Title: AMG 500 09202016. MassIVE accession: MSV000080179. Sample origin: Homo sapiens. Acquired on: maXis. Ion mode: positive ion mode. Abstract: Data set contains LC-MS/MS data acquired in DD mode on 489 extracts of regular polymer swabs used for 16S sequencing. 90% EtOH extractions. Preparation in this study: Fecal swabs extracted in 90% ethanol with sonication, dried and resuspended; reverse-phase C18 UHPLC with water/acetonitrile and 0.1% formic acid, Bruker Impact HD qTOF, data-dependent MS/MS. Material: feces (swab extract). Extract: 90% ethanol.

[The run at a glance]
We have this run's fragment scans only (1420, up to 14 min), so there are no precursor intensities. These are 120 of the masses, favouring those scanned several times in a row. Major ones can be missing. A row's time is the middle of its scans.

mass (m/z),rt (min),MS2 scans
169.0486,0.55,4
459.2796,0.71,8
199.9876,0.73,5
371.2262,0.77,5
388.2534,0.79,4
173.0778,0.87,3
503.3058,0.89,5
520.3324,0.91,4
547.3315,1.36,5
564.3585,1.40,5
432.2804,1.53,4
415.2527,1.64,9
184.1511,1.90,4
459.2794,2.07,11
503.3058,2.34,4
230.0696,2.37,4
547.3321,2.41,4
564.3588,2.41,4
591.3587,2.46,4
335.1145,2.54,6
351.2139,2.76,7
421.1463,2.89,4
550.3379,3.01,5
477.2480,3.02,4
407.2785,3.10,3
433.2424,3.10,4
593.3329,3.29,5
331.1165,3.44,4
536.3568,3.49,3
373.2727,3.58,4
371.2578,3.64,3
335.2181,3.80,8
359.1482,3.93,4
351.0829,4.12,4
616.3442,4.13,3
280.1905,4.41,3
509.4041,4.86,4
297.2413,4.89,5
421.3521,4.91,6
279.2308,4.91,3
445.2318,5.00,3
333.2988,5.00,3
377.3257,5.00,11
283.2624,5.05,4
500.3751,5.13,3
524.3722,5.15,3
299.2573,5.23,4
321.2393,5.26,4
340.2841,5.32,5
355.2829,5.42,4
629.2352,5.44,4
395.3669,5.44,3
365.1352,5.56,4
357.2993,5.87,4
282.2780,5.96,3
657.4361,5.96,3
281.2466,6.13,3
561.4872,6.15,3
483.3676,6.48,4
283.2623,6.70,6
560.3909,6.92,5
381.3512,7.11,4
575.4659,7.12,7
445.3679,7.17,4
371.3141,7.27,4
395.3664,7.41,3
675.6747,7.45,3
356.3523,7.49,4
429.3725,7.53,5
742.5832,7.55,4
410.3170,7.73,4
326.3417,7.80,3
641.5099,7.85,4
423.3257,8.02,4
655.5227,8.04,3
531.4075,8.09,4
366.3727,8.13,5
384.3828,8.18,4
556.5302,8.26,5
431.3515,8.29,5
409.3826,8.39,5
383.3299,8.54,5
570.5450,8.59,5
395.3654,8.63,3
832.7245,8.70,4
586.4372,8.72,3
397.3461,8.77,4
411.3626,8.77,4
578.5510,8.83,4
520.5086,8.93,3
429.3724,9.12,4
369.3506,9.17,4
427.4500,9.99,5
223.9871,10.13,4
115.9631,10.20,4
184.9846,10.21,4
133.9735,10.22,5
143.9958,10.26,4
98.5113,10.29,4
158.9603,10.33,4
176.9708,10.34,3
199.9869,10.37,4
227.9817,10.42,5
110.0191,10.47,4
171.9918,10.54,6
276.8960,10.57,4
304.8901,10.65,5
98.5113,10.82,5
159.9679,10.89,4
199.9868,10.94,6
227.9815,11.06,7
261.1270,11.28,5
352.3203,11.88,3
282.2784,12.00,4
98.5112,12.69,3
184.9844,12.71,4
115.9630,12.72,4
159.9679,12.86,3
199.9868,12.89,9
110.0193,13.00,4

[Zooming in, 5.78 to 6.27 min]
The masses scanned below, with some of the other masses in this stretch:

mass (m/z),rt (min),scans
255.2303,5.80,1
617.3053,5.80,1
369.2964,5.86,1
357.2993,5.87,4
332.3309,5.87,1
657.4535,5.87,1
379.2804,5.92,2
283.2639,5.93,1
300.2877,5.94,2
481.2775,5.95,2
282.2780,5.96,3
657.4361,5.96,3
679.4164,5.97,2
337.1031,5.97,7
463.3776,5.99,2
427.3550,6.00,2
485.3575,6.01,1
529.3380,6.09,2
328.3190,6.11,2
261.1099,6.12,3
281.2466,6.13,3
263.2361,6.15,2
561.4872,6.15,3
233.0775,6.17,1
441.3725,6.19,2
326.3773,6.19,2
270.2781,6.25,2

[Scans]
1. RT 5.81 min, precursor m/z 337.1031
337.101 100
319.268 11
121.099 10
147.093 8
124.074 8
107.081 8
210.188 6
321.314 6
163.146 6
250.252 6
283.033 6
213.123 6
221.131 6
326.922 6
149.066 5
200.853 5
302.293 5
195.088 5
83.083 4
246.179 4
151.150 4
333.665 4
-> No confident formula. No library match.

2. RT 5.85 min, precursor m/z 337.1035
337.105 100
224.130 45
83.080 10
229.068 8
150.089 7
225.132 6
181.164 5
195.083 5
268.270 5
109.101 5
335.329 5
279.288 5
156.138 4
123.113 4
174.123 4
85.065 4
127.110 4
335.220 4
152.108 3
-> Small ions: 109.101 C8H13+, 85.065 C5H9O+. No confident formula. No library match.

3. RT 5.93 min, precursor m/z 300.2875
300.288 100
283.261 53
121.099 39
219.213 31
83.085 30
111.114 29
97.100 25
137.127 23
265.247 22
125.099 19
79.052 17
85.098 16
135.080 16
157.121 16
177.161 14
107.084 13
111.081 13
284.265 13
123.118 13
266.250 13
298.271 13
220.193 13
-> The ion is C18H38NO2+.

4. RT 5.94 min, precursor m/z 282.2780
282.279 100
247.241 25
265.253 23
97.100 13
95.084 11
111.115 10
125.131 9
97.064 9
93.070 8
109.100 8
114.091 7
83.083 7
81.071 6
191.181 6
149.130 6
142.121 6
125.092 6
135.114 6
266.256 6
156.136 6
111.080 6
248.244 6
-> Small ions: 125.131 C9H17+, 114.091 C6H12NO+, 111.115 C8H15+, 111.080 C7H11O+, 109.100 C8H13+, 97.100 C7H13+, 97.064 C6H9O+, 95.084 C7H11+. No confident formula. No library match.

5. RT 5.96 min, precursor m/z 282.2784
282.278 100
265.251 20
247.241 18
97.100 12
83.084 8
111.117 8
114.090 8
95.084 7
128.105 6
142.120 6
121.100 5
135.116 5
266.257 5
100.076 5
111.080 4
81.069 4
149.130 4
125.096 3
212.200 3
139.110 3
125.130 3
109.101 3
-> The ion is C18H36NO+. (p = 0.99). Likely class: Fatty Acyls.
Assigned peaks:
81.069: C6H9+
83.084: C6H11+
95.084: C7H11+
97.100: C7H13+
100.076: C5H10NO+
109.101: C8H13+
111.080: C7H11O+
111.117: C8H15+
114.090: C6H12NO+
121.100: C9H13+
125.096: C8H13O+
128.105: C7H14NO+
135.116: C10H15+
139.110: C9H15O+
149.130: C11H17+
212.200: C13H26NO+
247.241: C18H31+
265.251: C18H33O+
282.278: C18H36NO+ precursor

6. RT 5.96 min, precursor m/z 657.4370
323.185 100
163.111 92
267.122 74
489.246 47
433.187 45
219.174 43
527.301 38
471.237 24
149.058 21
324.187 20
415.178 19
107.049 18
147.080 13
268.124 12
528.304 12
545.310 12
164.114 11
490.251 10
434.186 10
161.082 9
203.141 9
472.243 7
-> [M+H]+ of C39H60O8; best candidate, uncertain: CC(C)(C)c1cc(CCC(=O)OCC(CO)(CO)COC(=O)CCc2cc(C(C)(C)C)c(O)c(C(C)(C)C)c2)cc(C(C)(C)C)c1O. (p = 0.63).
Assigned peaks:
107.049: C7H7O+
147.080: C10H11O+
149.058: C9H9O2+
163.111: C11H15O+
203.141: C14H19O+
267.122: C14H19O5+
323.185: C18H27O5+
471.237: C27H35O7+
489.246: C27H37O8+
Structure candidates for C39H60O8 [M+H]+, most likely first:
CC(C)(C)c1cc(CCC(=O)OCC(CO)(CO)COC(=O)CCc2cc(C(C)(C)C)c(O)c(C(C)(C)C)c2)cc(C(C)(C)C)c1O: 0.63
CC(C)(C)c1cc(CCC(=O)OCC(C)(COC(=O)CCc2cc(C(C)(C)C)c(O)c(C(C)(C)C)c2)C(O)O)cc(C(C)(C)C)c1O: 0.07
other: 0.30

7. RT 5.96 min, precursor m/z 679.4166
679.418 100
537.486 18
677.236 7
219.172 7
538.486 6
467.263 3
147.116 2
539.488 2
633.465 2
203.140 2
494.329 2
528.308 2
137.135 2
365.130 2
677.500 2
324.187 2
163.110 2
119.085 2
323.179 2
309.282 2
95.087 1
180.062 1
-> Appears at about the same time as scan 6, and the two masses fit one molecule, C39H60O8, as [M+H]+ there and [M+Na]+ here. Going by this scan only: Small ions: 147.116 C11H15+, 119.085 C9H11+. No confident formula. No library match.

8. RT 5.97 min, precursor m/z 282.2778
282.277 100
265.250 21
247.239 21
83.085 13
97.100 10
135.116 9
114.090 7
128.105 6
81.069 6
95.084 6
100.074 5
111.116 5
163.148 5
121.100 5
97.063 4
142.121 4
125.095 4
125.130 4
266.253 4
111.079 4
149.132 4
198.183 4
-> The ion is C18H36NO+. (p = 1.00).
Assigned peaks:
81.069: C6H9+
83.085: C6H11+
95.084: C7H11+
97.100: C7H13+
111.079: C7H11O+
111.116: C8H15+
114.090: C6H12NO+
121.100: C9H13+
125.095: C8H13O+
128.105: C7H14NO+
135.116: C10H15+
142.121: C8H16NO+
149.132: C11H17+
198.183: C12H24NO+
247.239: C18H31+
265.250: C18H33O+
282.277: C18H36NO+ precursor

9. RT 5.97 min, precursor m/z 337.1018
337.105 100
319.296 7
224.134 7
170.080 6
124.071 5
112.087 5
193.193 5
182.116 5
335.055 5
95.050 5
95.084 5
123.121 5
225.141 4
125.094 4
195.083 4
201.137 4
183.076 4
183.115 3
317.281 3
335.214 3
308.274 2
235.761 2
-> Small ions: 170.080 C8H12NO3+, 95.084 C7H11+. No confident formula. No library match.

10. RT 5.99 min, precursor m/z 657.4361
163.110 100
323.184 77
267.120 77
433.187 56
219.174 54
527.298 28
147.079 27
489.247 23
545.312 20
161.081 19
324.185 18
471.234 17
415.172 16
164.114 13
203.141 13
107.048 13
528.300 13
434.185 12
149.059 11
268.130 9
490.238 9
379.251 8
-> [M+H]+ of C39H60O8; a weak lead is CC(C)(C)c1cc(CCC(=O)OCC(CO)(CO)COC(=O)CCc2cc(C(C)(C)C)c(O)c(C(C)(C)C)c2)cc(C(C)(C)C)c1O or something close to it. (p = 0.51).
Assigned peaks:
107.048: C7H7O+
147.079: C10H11O+
149.059: C9H9O2+
161.081: C7H13O4+
163.110: C11H15O+
203.141: C14H19O+
267.120: C14H19O5+
323.184: C18H27O5+
415.172: C23H27O7+
471.234: C27H35O7+
489.247: C27H37O8+
527.298: C31H43O7+
Structure candidates for C39H60O8 [M+H]+, most likely first:
CC(C)(C)c1cc(CCC(=O)OCC(CO)(CO)COC(=O)CCc2cc(C(C)(C)C)c(O)c(C(C)(C)C)c2)cc(C(C)(C)C)c1O: 0.34
CC(C)(C)c1cc(CCC(=O)OCC(C)(COC(=O)CCc2cc(C(C)(C)C)c(O)c(C(C)(C)C)c2)C(O)O)cc(C(C)(C)C)c1O: 0.04
other: 0.62

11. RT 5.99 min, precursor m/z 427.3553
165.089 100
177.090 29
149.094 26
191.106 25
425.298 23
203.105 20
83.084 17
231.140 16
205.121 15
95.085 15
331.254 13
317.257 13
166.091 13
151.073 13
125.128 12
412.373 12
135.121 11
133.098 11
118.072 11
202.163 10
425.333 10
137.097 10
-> Small ions: 95.085 C7H11+. Formula candidates: C29H47O2+ 0.36. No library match.

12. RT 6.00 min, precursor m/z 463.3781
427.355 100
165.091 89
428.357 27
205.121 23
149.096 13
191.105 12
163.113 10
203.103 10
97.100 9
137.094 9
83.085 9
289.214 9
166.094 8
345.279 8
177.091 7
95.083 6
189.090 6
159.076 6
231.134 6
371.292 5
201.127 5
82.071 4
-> [M+H]+ of C29H50O4; a weak lead is Cc1c(C)c2c(c(C)c1O)CCC(C)(CCCC(C)CCCC(C)(O)CCCC(C)(C)O)O2 or something close to it. (p = 0.51).
Assigned peaks:
83.085: C6H11+
97.100: C7H13+
137.094: C9H13O+
149.096: C10H13O+
165.091: C10H13O2+
189.090: C12H13O2+
191.105: C12H15O2+
201.127: C14H17O+
205.121: C13H17O2+
289.214: C19H29O2+
427.355: C29H47O2+
Structure candidates for C29H50O4 [M+H]+, most likely first:
Cc1c(C)c2c(c(C)c1O)CCC(C)(CCCC(C)CCCC(C)(O)CCCC(C)(C)O)O2: 0.37
CC1=C(C)C(=O)C(CCC(C)(O)CCCC(C)CCCC(C)CCCC(C)(C)O)=C(C)C1=O: 0.10
Cc1c(C)c2c(c(C)c1O)CCC(C)(CCCC(C)CC(O)CC(C)CCCC(C)(C)O)O2: 0.09
Cc1c(C)c2c(c(C)c1O)CC(O)C(C)(CCCC(C)CCCC(C)CCCC(C)CO)O2 (in silico): 0.04
other: 0.40

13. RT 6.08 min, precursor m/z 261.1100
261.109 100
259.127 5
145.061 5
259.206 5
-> Ion formula probably C13H18NaO4+. A better scan would help confirm this.

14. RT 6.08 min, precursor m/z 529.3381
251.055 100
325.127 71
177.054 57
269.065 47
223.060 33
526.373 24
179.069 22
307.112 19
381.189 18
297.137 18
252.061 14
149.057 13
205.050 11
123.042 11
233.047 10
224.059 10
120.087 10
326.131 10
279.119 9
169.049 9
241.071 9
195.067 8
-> Ion formula probably C28H49O9+. (p = 0.68).
Assigned peaks:
123.042: C7H7O2+
169.049: C8H9O4+
177.054: C10H9O3+
179.069: C10H11O3+
251.055: C12H11O6+
252.061: C12H12O6+•
269.065: C12H13O7+

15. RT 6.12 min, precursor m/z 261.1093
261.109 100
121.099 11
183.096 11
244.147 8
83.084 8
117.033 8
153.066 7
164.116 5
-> Ion formula probably C13H18NaO4+. (p = 0.74).
Assigned peaks:
83.084: C6H11+
117.033: C8H5O+
121.099: C9H13+
261.109: C13H18NaO4+ precursor
Structure candidates for C13H18O4 [M+Na]+, most likely first:
Ethyl 3-(3,4-dimethoxyphenyl)propionate, CCOC(=O)CCc1ccc(OC)c(OC)c1: 0.27
other: 0.73

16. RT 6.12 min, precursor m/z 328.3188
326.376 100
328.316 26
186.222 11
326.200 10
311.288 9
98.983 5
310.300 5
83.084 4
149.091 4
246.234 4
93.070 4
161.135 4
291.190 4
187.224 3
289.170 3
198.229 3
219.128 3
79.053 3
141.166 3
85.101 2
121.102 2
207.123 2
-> Ion formula probably C20H42NO2+. A better scan would help confirm this. Some main peaks are unassigned, so the spectrum may be mixed.

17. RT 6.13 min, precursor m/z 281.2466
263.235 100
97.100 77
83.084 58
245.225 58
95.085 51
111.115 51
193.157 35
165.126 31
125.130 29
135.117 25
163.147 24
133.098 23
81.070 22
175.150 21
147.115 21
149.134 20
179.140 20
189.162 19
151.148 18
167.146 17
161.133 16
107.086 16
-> Ion C18H33O2+, likely [M+H]+ of C18H32O2; structure open. (p = 0.83).
Assigned peaks:
81.070: C6H9+
83.084: C6H11+
95.085: C7H11+
97.100: C7H13+
111.115: C8H15+
125.130: C9H17+
147.115: C11H15+
151.148: C11H19+
163.147: C12H19+
165.126: C11H17O+
193.157: C13H21O+
245.225: C18H29+
263.235: C18H31O+

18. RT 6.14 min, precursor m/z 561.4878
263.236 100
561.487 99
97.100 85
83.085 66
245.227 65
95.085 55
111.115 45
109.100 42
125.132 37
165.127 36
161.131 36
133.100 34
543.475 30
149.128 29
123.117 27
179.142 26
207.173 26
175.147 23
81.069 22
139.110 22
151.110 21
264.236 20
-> Appears at about the same time as scan 17, and together they fit one molecule, C18H32O2, as [M+H]+ there and [2M+H]+ here. That would make the ion C36H65O4+.
Assigned peaks:
81.069: C6H9+
83.085: C6H11+
95.085: C7H11+
97.100: C7H13+
109.100: C8H13+
111.115: C8H15+
125.132: C9H17+
133.100: C10H13+
139.110: C9H15O+
151.110: C10H15O+
161.131: C12H17+
165.127: C11H17O+
175.147: C13H19+
179.142: C12H19O+
207.173: C14H23O+
263.236: C18H31O+
543.475: C36H63O3+
561.487: C36H65O4+ precursor

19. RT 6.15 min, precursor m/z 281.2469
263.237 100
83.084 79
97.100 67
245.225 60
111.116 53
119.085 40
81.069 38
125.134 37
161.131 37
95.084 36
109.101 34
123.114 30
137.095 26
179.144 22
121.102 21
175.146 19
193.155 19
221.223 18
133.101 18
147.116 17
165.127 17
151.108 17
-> The ion is C18H33O2+. (p = 1.00).
Assigned peaks:
81.069: C6H9+
83.084: C6H11+
97.100: C7H13+
109.101: C8H13+
111.116: C8H15+
119.085: C9H11+
137.095: C9H13O+
147.116: C11H15+
165.127: C11H17O+
221.223: C16H29+
245.225: C18H29+

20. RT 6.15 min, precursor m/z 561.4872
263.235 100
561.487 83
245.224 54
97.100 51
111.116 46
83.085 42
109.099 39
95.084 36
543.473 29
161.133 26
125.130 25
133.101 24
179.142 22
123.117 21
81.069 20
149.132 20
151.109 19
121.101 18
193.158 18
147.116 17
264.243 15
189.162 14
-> Elutes with scan 17, and together they fit one molecule, C18H32O2, as [M+H]+ there and [2M+H]+ here. So this ion is probably C36H65O4+.
Assigned peaks:
81.069: C6H9+
83.085: C6H11+
95.084: C7H11+
97.100: C7H13+
111.116: C8H15+
121.101: C9H13+
123.117: C9H15+
147.116: C11H15+
149.132: C11H17+
179.142: C12H19O+
189.162: C14H21+
193.158: C13H21O+
245.224: C18H29+
263.235: C18H31O+
543.473: C36H63O3+
561.487: C36H65O4+ precursor

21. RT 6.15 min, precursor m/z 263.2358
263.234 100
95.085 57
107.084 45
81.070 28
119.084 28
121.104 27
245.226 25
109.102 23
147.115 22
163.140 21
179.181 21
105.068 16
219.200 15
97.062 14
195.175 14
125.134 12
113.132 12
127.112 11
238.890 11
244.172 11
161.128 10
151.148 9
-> Elutes with scan 17, and together they fit one molecule, C18H32O2, as [M+H]+ there and [M+H-H2O]+ here. So this ion is probably C18H31O+.
Assigned peaks:
81.070: C6H9+
95.085: C7H11+
105.068: C8H9+
107.084: C8H11+
113.132: C8H17+
119.084: C9H11+
127.112: C8H15O+
147.115: C11H15+
151.148: C11H19+
245.226: C18H29+
263.234: C18H31O+ precursor

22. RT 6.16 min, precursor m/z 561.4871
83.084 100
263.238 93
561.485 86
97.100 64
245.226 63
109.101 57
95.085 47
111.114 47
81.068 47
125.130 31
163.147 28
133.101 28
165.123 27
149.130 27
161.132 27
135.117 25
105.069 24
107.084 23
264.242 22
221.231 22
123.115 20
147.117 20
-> Appears at about the same time as scan 17, and together they fit one molecule, C18H32O2, as [M+H]+ there and [2M+H]+ here. That would make the ion C36H65O4+.
Assigned peaks:
81.068: C6H9+
83.084: C6H11+
95.085: C7H11+
97.100: C7H13+
105.069: C8H9+
107.084: C8H11+
109.101: C8H13+
123.115: C9H15+
133.101: C10H13+
147.117: C11H15+
161.132: C12H17+
163.147: C12H19+
561.485: C36H65O4+ precursor

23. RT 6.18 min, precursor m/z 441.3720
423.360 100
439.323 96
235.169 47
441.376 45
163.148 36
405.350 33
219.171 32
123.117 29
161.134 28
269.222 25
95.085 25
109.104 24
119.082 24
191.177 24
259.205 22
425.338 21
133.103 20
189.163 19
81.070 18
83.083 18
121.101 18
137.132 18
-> The ion is C30H49O2+. A better scan would help confirm this.

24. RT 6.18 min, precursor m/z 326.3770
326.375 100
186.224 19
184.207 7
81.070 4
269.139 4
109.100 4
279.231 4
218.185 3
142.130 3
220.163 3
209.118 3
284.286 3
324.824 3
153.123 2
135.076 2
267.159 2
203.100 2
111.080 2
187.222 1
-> Ion formula probably C22H48N+.

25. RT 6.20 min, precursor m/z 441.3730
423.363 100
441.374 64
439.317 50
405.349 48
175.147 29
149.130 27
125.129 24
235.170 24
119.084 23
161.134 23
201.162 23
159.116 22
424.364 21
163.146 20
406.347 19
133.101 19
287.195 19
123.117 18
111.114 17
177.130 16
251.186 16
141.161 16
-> Precursor loses 2 H2O to 405.349. Small ions: 163.146 C12H19+, 159.116 C12H15+, 149.130 C11H17+, 133.101 C10H13+, 119.084 C9H11+. No confident formula. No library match.

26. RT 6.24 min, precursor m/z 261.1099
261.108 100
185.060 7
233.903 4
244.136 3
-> Ion formula probably C13H18NaO4+. A better scan would help confirm this.

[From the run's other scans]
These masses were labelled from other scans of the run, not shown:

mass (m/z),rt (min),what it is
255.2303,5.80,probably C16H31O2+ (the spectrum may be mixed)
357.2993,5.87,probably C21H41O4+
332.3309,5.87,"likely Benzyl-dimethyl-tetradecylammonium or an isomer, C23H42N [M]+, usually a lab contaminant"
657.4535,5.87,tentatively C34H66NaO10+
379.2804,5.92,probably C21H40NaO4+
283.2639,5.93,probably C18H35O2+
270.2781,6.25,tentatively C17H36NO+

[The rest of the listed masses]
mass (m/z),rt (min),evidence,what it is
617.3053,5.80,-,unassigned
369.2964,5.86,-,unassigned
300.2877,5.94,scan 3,probably C18H38NO2+
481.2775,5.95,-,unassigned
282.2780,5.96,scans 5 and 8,C18H36NO+
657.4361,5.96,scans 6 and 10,"tentatively CC(C)(C)c1cc(CCC(=O)OCC(CO)(CO)COC(=O)CCc2cc(C(C)(C)C)c(O)c(C(C)(C)C)c2)cc(C(C)(C)C)c1O, C39H60O8 [M+H]+, usually a lab contaminant"
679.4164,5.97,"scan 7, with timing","probably [M+Na]+ of the molecule that gives 657.4361 (C39H60O8), usually a lab contaminant"
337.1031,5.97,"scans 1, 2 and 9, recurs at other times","unassigned (perhaps background, or a peak's tail)"
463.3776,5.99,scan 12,"tentatively Cc1c(C)c2c(c(C)c1O)CCC(C)(CCCC(C)CCCC(C)(O)CCCC(C)(C)O)O2 or an isomer, C29H50O4 [M+H]+"
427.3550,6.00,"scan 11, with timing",probably [M+H-2H2O]+ of the molecule that gives 463.3776 (C29H50O4)
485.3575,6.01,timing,probably [M+Na]+ of the molecule that gives 463.3776 (C29H50O4)
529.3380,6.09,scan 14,tentatively C28H49O9+
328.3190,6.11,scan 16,tentatively C20H42NO2+ (the spectrum may be mixed)
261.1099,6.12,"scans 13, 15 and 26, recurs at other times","tentatively C13H18NaO4+ (perhaps background, or a peak's tail)"
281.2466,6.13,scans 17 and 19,probably C18H32O2 [M+H]+
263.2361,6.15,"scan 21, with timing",probably [M+H-H2O]+ of the molecule that gives 281.2466 (C18H32O2)
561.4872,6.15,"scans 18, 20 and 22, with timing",probably [2M+H]+ of the molecule that gives 281.2466 (C18H32O2)
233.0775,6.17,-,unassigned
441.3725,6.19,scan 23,probably C30H49O2+
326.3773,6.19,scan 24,tentatively C22H48N+

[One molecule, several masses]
- At 5.96 min, 2 masses probably come from one molecule, tentatively CC(C)(C)c1cc(CCC(=O)OCC(CO)(CO)COC(=O)CCc2cc(C(C)(C)C)c(O)c(C(C)(C)C)c2)cc(C(C)(C)C)c1O (C39H60O8), usually a lab contaminant: 657.4361 [M+H]+ and 679.4164 [M+Na]+.
- At 5.99 min, 3 masses probably come from one molecule, tentatively Cc1c(C)c2c(c(C)c1O)CCC(C)(CCCC(C)CCCC(C)(O)CCCC(C)(C)O)O2 or an isomer (C29H50O4): 463.3776 [M+H]+, 485.3575 [M+Na]+ and 427.3550 [M+H-2H2O]+.
- At 6.13 min, 3 masses probably come from one molecule, C18H32O2: 281.2466 [M+H]+, 263.2361 [M+H-H2O]+ and 561.4872 [2M+H]+.